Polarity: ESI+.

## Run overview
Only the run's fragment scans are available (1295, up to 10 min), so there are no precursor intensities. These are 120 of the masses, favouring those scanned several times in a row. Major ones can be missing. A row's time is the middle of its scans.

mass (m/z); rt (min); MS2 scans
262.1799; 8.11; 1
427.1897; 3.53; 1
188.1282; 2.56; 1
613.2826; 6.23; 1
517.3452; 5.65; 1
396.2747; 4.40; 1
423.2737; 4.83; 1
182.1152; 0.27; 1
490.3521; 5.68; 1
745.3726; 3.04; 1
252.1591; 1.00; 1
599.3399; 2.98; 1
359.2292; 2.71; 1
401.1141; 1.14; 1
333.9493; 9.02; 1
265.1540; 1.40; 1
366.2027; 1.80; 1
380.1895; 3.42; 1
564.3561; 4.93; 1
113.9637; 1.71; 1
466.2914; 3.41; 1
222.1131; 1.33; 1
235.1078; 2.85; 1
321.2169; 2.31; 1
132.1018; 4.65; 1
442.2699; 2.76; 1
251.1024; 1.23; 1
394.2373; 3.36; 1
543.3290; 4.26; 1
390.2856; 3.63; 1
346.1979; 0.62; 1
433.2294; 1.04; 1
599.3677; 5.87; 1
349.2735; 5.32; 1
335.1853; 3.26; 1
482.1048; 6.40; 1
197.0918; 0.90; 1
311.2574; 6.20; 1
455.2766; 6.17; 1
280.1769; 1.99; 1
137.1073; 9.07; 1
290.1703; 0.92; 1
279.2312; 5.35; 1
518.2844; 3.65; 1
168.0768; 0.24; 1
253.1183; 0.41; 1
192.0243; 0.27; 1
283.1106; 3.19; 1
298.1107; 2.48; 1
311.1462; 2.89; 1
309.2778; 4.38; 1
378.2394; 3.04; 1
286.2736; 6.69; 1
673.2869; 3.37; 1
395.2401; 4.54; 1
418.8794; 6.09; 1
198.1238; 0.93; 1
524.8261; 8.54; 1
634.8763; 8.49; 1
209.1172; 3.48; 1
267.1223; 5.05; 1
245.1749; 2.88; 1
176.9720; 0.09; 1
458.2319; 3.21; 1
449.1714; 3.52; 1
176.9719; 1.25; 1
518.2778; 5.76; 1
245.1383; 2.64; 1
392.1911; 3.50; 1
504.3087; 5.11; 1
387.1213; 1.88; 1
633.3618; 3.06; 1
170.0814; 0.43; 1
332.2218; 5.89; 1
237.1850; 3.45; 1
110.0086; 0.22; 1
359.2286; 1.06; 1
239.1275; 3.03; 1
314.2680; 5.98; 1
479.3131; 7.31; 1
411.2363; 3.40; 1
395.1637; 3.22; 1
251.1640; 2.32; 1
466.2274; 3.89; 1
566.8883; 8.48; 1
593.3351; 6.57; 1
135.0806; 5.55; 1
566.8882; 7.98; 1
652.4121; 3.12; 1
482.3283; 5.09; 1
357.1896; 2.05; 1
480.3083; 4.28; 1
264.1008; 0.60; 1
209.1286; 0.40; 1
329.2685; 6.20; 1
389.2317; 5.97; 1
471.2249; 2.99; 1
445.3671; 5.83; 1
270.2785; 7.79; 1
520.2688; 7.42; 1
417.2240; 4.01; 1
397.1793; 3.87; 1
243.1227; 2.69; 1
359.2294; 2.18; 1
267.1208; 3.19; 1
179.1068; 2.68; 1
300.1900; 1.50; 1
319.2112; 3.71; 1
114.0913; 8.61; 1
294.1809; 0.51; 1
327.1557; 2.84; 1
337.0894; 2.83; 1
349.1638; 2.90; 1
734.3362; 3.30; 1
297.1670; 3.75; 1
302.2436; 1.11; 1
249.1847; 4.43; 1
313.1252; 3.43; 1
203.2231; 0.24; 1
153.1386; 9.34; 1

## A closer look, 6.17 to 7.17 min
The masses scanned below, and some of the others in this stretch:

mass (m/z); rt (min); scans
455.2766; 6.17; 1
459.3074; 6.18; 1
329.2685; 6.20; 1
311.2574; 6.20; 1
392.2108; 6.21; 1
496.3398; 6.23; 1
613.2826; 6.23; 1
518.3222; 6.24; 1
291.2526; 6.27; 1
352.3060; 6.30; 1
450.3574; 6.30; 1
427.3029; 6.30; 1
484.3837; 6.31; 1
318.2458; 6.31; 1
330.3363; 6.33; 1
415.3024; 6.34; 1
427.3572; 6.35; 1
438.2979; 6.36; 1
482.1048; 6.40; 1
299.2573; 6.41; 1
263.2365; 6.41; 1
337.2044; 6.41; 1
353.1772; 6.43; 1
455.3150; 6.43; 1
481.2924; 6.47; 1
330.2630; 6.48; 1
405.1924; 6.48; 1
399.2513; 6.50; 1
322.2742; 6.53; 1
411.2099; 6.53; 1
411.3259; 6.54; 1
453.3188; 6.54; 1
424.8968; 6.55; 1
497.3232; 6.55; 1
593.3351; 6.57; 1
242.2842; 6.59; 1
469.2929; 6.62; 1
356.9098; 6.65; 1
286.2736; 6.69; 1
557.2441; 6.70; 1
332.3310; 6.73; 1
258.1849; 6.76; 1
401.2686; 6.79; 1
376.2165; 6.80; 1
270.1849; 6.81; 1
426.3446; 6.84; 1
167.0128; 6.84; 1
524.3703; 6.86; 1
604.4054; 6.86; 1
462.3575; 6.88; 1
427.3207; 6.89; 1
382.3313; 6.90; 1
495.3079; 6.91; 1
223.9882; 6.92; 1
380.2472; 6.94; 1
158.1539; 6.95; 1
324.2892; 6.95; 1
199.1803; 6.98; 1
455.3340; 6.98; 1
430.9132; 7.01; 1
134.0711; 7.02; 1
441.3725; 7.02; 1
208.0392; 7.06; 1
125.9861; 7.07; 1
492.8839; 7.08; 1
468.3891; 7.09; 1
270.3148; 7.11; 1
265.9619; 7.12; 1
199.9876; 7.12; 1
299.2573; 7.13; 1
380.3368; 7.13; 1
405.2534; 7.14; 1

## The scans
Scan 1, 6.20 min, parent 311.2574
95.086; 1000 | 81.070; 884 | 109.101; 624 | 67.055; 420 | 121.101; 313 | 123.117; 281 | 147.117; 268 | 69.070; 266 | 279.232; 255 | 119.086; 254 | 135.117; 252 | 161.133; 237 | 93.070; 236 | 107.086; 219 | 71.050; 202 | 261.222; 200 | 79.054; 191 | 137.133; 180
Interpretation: Ion formula C19H35O3+; adduct and structure open.
Assigned peaks: 67.055: C5H7+ | 69.070: C5H9+ | 71.050: C4H7O+ | 79.054: C6H7+ | 81.070: C6H9+ | 93.070: C7H9+ | 95.086: C7H11+ | 107.086: C8H11+ | 109.101: C8H13+ | 119.086: C9H11+ | 121.101: C9H13+ | 123.117: C9H15+ | 135.117: C10H15+ | 137.133: C10H17+ | 147.117: C11H15+ | 161.133: C12H17+ | 261.222: C18H29O+ | 279.232: C18H31O2+ loss of CH4O

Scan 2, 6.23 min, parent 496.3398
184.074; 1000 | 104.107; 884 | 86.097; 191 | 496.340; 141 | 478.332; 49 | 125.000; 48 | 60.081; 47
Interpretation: Lipid: LPC 16:0 (C24H50NO7P, [M+H]+).
Assigned peaks: 60.081: C3H10N+ | 86.097: C5H12N+ | 104.107: C5H14NO+ | 125.000: C2H6O4P+ | 184.074: C5H15NO4P+ | 478.332: C24H49NO6P+ loss of H2O | 496.340: C24H51NO7P+ precursor

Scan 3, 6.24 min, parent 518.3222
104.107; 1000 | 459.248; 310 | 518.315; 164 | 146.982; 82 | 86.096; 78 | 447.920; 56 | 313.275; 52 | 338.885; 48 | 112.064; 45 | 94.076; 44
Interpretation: Elutes with scan 2, and the two masses fit one molecule, C24H50NO7P, as [M+H]+ there and [M+Na]+ here. Lipid LPC 16:0 (C24H50NO7P, [M+Na]+), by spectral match.
Assigned peaks: 86.096: C5H12N+ | 104.107: C5H14NO+ | 146.982: C2H5NaO4P+ | 313.275: C19H37O3+ | 459.248: C21H41NaO7P+ loss of C3H9N

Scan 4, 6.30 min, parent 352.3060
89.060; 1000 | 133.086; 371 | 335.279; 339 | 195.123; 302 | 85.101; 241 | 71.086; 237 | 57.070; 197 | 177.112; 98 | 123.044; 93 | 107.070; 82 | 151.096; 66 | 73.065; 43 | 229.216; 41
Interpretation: Ion C18H42NO5+, likely [M+NH4]+ of C18H38O5; structure open.
Assigned peaks: 57.070: C4H9+ | 71.086: C5H11+ | 73.065: C4H9O+ | 85.101: C6H13+ | 107.070: C4H11O3+ | 151.096: C6H15O4+ | 195.123: C8H19O5+ | 335.279: C18H39O5+ loss of NH3
Chance of each structure for C18H38O5 [M+NH4]+: 2-[2-[2-(2-decoxyethoxy)ethoxy]ethoxy]ethanol, CCCCCCCCCCOCCOCCOCCOCCO 0.37 | 2-[2-[2-[2-(8-methylnonoxy)ethoxy]ethoxy]ethoxy]ethanol, CC(C)CCCCCCCOCCOCCOCCOCCO 0.05 | not listed 0.58

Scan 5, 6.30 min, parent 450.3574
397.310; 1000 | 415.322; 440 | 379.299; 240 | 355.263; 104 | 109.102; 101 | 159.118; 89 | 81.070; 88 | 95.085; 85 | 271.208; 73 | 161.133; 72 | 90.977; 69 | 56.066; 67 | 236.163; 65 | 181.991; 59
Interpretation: Ion formula C27H48NO4+; adduct and structure open.
Assigned peaks: 81.070: C6H9+ | 95.085: C7H11+ | 109.102: C8H13+ | 159.118: C12H15+ | 161.133: C12H17+ | 355.263: C24H35O2+ | 379.299: C27H39O+ | 397.310: C27H41O2+ loss of 2 H2O + NH3 | 415.322: C27H43O3+ loss of H2O + NH3

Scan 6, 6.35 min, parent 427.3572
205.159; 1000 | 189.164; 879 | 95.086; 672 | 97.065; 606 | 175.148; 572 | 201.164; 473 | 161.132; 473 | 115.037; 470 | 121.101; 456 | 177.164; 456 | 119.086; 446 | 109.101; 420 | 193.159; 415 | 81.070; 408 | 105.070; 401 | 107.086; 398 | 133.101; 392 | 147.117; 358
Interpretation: Ion formula C29H47O2+; adduct and structure open.
Assigned peaks: 81.070: C6H9+ | 95.086: C7H11+ | 97.065: C6H9O+ | 105.070: C8H9+ | 107.086: C8H11+ | 109.101: C8H13+ | 119.086: C9H11+ | 121.101: C9H13+ | 133.101: C10H13+ | 147.117: C11H15+ | 161.132: C12H17+ | 175.148: C13H19+ | 177.164: C13H21+ | 189.164: C14H21+ | 193.159: C13H21O+ | 201.164: C15H21+ | 205.159: C14H21O+

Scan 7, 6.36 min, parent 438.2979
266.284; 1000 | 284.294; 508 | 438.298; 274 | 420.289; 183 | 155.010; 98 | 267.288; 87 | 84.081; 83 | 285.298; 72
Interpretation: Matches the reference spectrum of LPE O-16:1: C21H44NO6P, ion [M+H]+.
Assigned peaks: 84.081: C5H10N+ | 155.010: C3H8O5P+ | 266.284: C18H36N+ | 284.294: C18H38NO+ | 420.289: C21H43NO5P+ loss of H2O | 438.298: C21H45NO6P+ precursor

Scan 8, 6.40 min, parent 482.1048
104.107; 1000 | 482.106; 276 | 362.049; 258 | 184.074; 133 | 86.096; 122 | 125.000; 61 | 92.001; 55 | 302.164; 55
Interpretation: By mass alone: 104.107 C5H14NO+, 86.096 C5H12N+. No confident formula. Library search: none.

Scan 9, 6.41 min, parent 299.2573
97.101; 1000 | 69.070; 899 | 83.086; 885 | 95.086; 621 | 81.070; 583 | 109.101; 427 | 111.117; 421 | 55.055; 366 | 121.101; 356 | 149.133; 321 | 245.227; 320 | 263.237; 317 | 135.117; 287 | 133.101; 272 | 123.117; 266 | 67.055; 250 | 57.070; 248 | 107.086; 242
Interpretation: Ion formula C18H35O3+; adduct and structure open.
Assigned peaks: 55.055: C4H7+ | 57.070: C4H9+ | 67.055: C5H7+ | 69.070: C5H9+ | 81.070: C6H9+ | 83.086: C6H11+ | 95.086: C7H11+ | 97.101: C7H13+ | 107.086: C8H11+ | 109.101: C8H13+ | 111.117: C8H15+ | 121.101: C9H13+ | 123.117: C9H15+ | 133.101: C10H13+ | 135.117: C10H15+ | 149.133: C11H17+ | 245.227: C18H29+ loss of 3 H2O | 263.237: C18H31O+ loss of 2 H2O

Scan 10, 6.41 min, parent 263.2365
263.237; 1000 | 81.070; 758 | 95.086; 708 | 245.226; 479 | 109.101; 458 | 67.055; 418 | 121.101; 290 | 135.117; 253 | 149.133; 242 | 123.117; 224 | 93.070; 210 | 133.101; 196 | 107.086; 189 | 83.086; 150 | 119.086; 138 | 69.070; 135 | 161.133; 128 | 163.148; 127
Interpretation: Ion formula C18H31O+; adduct and structure open. Class: Fatty Acyls.
Assigned peaks: 67.055: C5H7+ | 69.070: C5H9+ | 81.070: C6H9+ | 83.086: C6H11+ | 93.070: C7H9+ | 95.086: C7H11+ | 107.086: C8H11+ | 109.101: C8H13+ | 119.086: C9H11+ | 121.101: C9H13+ | 123.117: C9H15+ | 133.101: C10H13+ | 135.117: C10H15+ | 149.133: C11H17+ | 161.133: C12H17+ | 163.148: C12H19+ | 245.226: C18H29+ loss of H2O | 263.237: C18H31O+ precursor

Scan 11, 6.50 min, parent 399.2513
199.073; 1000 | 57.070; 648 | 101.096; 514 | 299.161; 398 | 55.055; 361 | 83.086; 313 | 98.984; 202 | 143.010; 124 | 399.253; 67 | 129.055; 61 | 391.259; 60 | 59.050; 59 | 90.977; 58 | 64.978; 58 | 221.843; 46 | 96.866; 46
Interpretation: Ion formula C18H40O7P+; adduct and structure open.
Assigned peaks: 55.055: C4H7+ | 57.070: C4H9+ | 59.050: C3H7O+ | 83.086: C6H11+ | 98.984: H4O4P+ | 101.096: C6H13O+ | 129.055: C6H9O3+ | 143.010: C2H8O5P+ | 199.073: C6H16O5P+ | 299.161: C12H28O6P+ | 399.253: C18H40O7P+ precursor

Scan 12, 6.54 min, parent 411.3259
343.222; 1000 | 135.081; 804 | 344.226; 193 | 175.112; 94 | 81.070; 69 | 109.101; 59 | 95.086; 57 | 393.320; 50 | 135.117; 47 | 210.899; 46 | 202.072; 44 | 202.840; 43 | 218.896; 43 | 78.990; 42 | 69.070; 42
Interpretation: By mass alone: 135.081 C9H11O+, 109.101 C8H13+, 95.086 C7H11+, 81.070 C6H9+. No confident formula. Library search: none.

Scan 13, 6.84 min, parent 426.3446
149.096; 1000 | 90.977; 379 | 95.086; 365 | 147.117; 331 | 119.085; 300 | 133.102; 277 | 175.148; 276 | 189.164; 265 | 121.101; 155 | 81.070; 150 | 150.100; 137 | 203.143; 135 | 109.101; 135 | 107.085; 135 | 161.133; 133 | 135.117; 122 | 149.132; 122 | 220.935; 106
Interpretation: Ion formula C29H45O2+; adduct and structure open. What was isolated is the M+1 isotope of that ion.

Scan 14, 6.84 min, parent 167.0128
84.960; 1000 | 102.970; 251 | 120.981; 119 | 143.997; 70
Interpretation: Likely inorganic or metal-containing ion.

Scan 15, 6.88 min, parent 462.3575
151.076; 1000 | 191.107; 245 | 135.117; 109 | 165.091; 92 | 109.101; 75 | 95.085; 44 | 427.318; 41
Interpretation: Ion C28H48NO4+, likely [M+NH4]+ of C28H44O4; structure open.
Assigned peaks: 95.085: C7H11+ | 109.101: C8H13+ | 135.117: C10H15+ | 151.076: C9H11O2+ | 165.091: C10H13O2+ | 191.107: C12H15O2+

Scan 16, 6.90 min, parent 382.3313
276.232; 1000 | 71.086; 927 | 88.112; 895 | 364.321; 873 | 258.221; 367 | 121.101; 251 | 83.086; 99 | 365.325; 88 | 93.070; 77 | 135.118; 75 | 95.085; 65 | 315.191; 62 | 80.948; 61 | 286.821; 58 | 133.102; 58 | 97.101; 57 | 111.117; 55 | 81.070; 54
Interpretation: Ion C23H44NO3+, likely [M+H]+ of C23H43NO3; structure open.
Assigned peaks: 71.086: C5H11+ | 81.070: C6H9+ | 83.086: C6H11+ | 88.112: C5H14N+ | 93.070: C7H9+ | 95.085: C7H11+ | 97.101: C7H13+ | 111.117: C8H15+ | 121.101: C9H13+ | 133.102: C10H13+ | 135.118: C10H15+ | 364.321: C23H42NO2+ loss of H2O

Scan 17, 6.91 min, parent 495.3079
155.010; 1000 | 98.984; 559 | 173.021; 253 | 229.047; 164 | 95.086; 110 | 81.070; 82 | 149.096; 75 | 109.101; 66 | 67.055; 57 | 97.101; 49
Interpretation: Ion C24H48O8P+, likely [M+H]+ of C24H47O8P; structure open. Class: Glycerophospholipids.
Assigned peaks: 67.055: C5H7+ | 81.070: C6H9+ | 95.086: C7H11+ | 97.101: C7H13+ | 98.984: H4O4P+ | 109.101: C8H13+ | 149.096: C10H13O+ | 155.010: C3H8O5P+ | 173.021: C3H10O6P+ | 229.047: C6H14O7P+

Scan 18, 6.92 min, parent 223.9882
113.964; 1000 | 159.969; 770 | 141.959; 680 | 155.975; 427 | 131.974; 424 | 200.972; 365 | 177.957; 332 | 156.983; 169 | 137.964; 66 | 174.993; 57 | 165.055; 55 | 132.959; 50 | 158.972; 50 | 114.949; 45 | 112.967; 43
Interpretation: Likely inorganic or metal-containing ion.

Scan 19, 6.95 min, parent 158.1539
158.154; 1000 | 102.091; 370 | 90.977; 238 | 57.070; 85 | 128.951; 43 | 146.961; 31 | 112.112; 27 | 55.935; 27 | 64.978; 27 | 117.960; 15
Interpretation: Ion C9H20NO+, likely [M+H]+ of C9H19NO; structure open.
Assigned peaks: 57.070: C4H9+ | 102.091: C5H12NO+ loss of C4H8 | 112.112: C7H14N+ loss of C2H6O | 158.154: C9H20NO+ precursor
Chance of each structure for C9H19NO [M+H]+: 3-methyl-N-(2-methylpropyl)butanamide, CC(C)CNC(=O)CC(C)C 0.06 | N-(2-methylpropyl)pentanamide, CCCCC(=O)NCC(C)C 0.06 | N,N-dibutylformamide, CCCCN(C=O)CCCC 0.05 | not listed 0.83

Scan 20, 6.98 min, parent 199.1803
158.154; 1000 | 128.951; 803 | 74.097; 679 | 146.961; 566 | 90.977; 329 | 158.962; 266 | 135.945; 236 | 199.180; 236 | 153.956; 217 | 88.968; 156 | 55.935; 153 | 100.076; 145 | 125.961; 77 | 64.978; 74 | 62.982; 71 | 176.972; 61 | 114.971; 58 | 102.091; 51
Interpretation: Best ion formula, uncertain: C11H23N2O+. Much of the strong signal is not assigned to this ion.

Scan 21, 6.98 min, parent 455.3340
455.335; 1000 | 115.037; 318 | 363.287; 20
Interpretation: Ion C24H48NaO6+, likely [M+Na]+ of C24H48O6; structure open.
Assigned peaks: 115.037: C3H8NaO3+ | 363.287: C21H40NaO3+ loss of C3H8O3 | 455.335: C24H48NaO6+ precursor

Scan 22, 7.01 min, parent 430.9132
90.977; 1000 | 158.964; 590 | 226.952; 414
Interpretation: Likely salt cluster ion.

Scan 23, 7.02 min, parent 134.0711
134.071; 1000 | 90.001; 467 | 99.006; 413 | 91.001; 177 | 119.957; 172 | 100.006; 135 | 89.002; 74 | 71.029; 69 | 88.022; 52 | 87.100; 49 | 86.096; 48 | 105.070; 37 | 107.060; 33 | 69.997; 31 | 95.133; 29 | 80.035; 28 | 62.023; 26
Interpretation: Ion formula C7H8N3+; adduct and structure open. This scan alone may not settle the call.

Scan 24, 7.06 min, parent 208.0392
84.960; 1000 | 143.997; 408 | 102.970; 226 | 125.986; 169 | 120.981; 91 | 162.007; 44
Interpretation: Likely calcium adduct ion: CaC7H10N3O2+.

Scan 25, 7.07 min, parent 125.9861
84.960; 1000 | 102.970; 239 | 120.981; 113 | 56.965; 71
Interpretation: Likely calcium adduct ion: CaC3H4NO2+.

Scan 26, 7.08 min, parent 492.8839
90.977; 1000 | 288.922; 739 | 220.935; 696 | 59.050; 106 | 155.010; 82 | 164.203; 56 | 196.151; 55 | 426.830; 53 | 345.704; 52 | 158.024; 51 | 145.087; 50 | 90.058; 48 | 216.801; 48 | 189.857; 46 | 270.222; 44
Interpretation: Likely inorganic or metal-containing ion.

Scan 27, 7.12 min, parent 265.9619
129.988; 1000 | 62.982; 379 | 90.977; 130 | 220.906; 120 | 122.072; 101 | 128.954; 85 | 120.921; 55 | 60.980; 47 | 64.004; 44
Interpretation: Likely inorganic or metal-containing ion.

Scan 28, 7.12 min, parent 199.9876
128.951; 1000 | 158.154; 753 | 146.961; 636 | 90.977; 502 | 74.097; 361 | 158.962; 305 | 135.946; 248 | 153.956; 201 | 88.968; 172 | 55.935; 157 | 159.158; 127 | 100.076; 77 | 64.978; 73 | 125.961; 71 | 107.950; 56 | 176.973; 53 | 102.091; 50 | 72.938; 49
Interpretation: Likely inorganic or metal-containing ion.

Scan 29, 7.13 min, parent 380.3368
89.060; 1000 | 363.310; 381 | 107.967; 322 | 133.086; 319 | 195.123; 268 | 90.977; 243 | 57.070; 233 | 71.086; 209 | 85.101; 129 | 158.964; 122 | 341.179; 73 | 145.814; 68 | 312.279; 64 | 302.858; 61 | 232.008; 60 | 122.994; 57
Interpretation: [M+NH4]+ of C20H42O5; probably 3,6,9,12-Tetraoxatetracosan-1-ol, CCCCCCCCCCCCOCCOCCOCCOCCO or a near isomer.
Assigned peaks: 57.070: C4H9+ | 71.086: C5H11+ | 85.101: C6H13+ | 195.123: C8H19O5+ | 363.310: C20H43O5+ loss of NH3

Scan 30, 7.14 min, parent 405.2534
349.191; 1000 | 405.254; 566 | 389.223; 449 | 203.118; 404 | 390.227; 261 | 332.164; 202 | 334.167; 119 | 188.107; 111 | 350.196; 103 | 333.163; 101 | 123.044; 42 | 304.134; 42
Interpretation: Best ion formula, uncertain: C26H33N2O2+.
Assigned peaks: 123.044: C7H7O2+ | 188.107: C12H14NO+ | 203.118: C12H15N2O+ | 304.134: C20H18NO2+ | 332.164: C22H22NO2+ loss of C4H11N | 334.167: C21H22N2O2+• | 349.191: C22H25N2O2+ loss of C4H8 | 389.223: C25H29N2O2+ loss of CH4 | 405.254: C26H33N2O2+ precursor

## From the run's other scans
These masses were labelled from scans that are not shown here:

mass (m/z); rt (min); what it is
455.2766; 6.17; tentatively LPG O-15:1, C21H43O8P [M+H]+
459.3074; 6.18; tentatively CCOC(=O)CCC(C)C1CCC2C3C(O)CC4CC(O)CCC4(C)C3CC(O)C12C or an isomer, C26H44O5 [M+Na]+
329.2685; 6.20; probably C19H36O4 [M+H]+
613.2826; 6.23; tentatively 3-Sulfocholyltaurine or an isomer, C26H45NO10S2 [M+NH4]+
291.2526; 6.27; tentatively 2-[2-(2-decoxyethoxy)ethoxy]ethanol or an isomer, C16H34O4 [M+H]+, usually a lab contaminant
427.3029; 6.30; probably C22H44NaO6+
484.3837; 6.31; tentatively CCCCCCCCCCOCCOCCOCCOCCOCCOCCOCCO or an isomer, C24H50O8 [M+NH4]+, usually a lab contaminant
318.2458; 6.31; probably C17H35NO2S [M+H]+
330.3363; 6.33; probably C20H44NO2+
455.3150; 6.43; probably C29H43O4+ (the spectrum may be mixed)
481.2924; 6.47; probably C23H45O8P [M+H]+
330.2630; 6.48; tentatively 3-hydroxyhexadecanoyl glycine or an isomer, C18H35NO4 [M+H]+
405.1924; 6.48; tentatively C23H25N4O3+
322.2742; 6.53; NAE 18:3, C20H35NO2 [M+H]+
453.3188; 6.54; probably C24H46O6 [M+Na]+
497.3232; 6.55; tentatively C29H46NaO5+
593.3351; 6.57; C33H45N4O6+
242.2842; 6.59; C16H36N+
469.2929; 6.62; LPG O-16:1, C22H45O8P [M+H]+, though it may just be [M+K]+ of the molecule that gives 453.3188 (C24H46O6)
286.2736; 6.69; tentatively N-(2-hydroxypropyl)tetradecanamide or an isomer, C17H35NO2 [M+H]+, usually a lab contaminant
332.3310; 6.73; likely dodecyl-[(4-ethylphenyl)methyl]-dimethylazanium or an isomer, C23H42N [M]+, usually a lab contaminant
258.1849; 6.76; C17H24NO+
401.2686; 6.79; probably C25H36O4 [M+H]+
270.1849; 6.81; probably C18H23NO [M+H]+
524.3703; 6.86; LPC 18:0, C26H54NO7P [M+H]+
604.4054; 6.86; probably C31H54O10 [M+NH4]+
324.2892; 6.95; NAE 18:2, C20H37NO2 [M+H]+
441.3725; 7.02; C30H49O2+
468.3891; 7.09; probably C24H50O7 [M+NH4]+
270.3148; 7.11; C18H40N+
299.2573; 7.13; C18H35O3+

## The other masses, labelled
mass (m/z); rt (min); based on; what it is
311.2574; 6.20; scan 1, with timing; probably [M+H-H2O]+ of the molecule that gives 329.2685 (C19H36O4)
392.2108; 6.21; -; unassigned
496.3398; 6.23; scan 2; LPC 16:0, C24H50NO7P [M+H]+
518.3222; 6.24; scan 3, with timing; probably [M+Na]+ of the molecule that gives 496.3398 (LPC 16:0)
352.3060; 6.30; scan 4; probably C18H38O5 [M+NH4]+
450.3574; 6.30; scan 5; C27H48NO4+
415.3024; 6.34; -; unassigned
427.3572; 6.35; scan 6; C29H47O2+
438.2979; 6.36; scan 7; putatively LPE O-16:1, C21H44NO6P [M+H]+
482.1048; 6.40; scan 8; unassigned
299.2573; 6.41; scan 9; C18H35O3+
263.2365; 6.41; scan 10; C18H31O+
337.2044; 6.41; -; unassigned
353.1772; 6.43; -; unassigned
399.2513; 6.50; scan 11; C18H40O7P+
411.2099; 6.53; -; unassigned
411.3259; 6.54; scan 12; unassigned
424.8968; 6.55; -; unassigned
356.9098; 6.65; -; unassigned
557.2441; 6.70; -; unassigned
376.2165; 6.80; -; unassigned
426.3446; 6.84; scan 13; perhaps an isotope peak of C29H45O2+
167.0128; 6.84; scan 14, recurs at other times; probably an inorganic or metal-containing ion (perhaps background, or a peak's tail)
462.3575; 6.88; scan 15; probably C28H44O4 [M+NH4]+
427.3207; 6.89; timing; probably [M+H-H2O]+ of the molecule that gives 462.3575 (C28H44O4)
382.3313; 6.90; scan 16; probably C23H43NO3 [M+H]+
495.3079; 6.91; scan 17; probably C24H47O8P [M+H]+
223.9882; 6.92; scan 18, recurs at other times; probably an inorganic or metal-containing ion (perhaps background, or a peak's tail)
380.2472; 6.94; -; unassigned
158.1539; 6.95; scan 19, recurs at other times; probably C9H19NO [M+H]+ (perhaps background, or a peak's tail)
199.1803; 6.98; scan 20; tentatively C11H23N2O+ (the spectrum may be mixed)
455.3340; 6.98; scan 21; probably C24H48O6 [M+Na]+
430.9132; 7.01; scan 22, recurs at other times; probably a salt cluster ion (perhaps background, or a peak's tail)
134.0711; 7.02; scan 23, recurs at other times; probably C7H8N3+ (perhaps background, or a peak's tail)
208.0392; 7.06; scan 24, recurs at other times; probably a calcium adduct ion (perhaps background, or a peak's tail)
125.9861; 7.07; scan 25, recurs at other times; probably a calcium adduct ion (perhaps background, or a peak's tail)
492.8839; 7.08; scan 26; probably an inorganic or metal-containing ion
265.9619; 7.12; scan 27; probably an inorganic or metal-containing ion
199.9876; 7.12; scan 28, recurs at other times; probably an inorganic or metal-containing ion (perhaps background, or a peak's tail)
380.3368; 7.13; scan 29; likely 3,6,9,12-Tetraoxatetracosan-1-ol or an isomer, C20H42O5 [M+NH4]+, usually a lab contaminant
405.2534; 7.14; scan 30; tentatively C26H33N2O2+

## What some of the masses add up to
- At 6.20 min, 2 masses probably come from one molecule, C19H36O4: 329.2685 [M+H]+ and 311.2574 [M+H-H2O]+.
- At 6.23 min, 2 masses probably come from one molecule, LPC 16:0 (C24H50NO7P): 496.3398 [M+H]+ and 518.3222 [M+Na]+.
- At 6.88 min, 2 masses probably come from one molecule, C28H44O4: 462.3575 [M+NH4]+ and 427.3207 [M+H-H2O]+.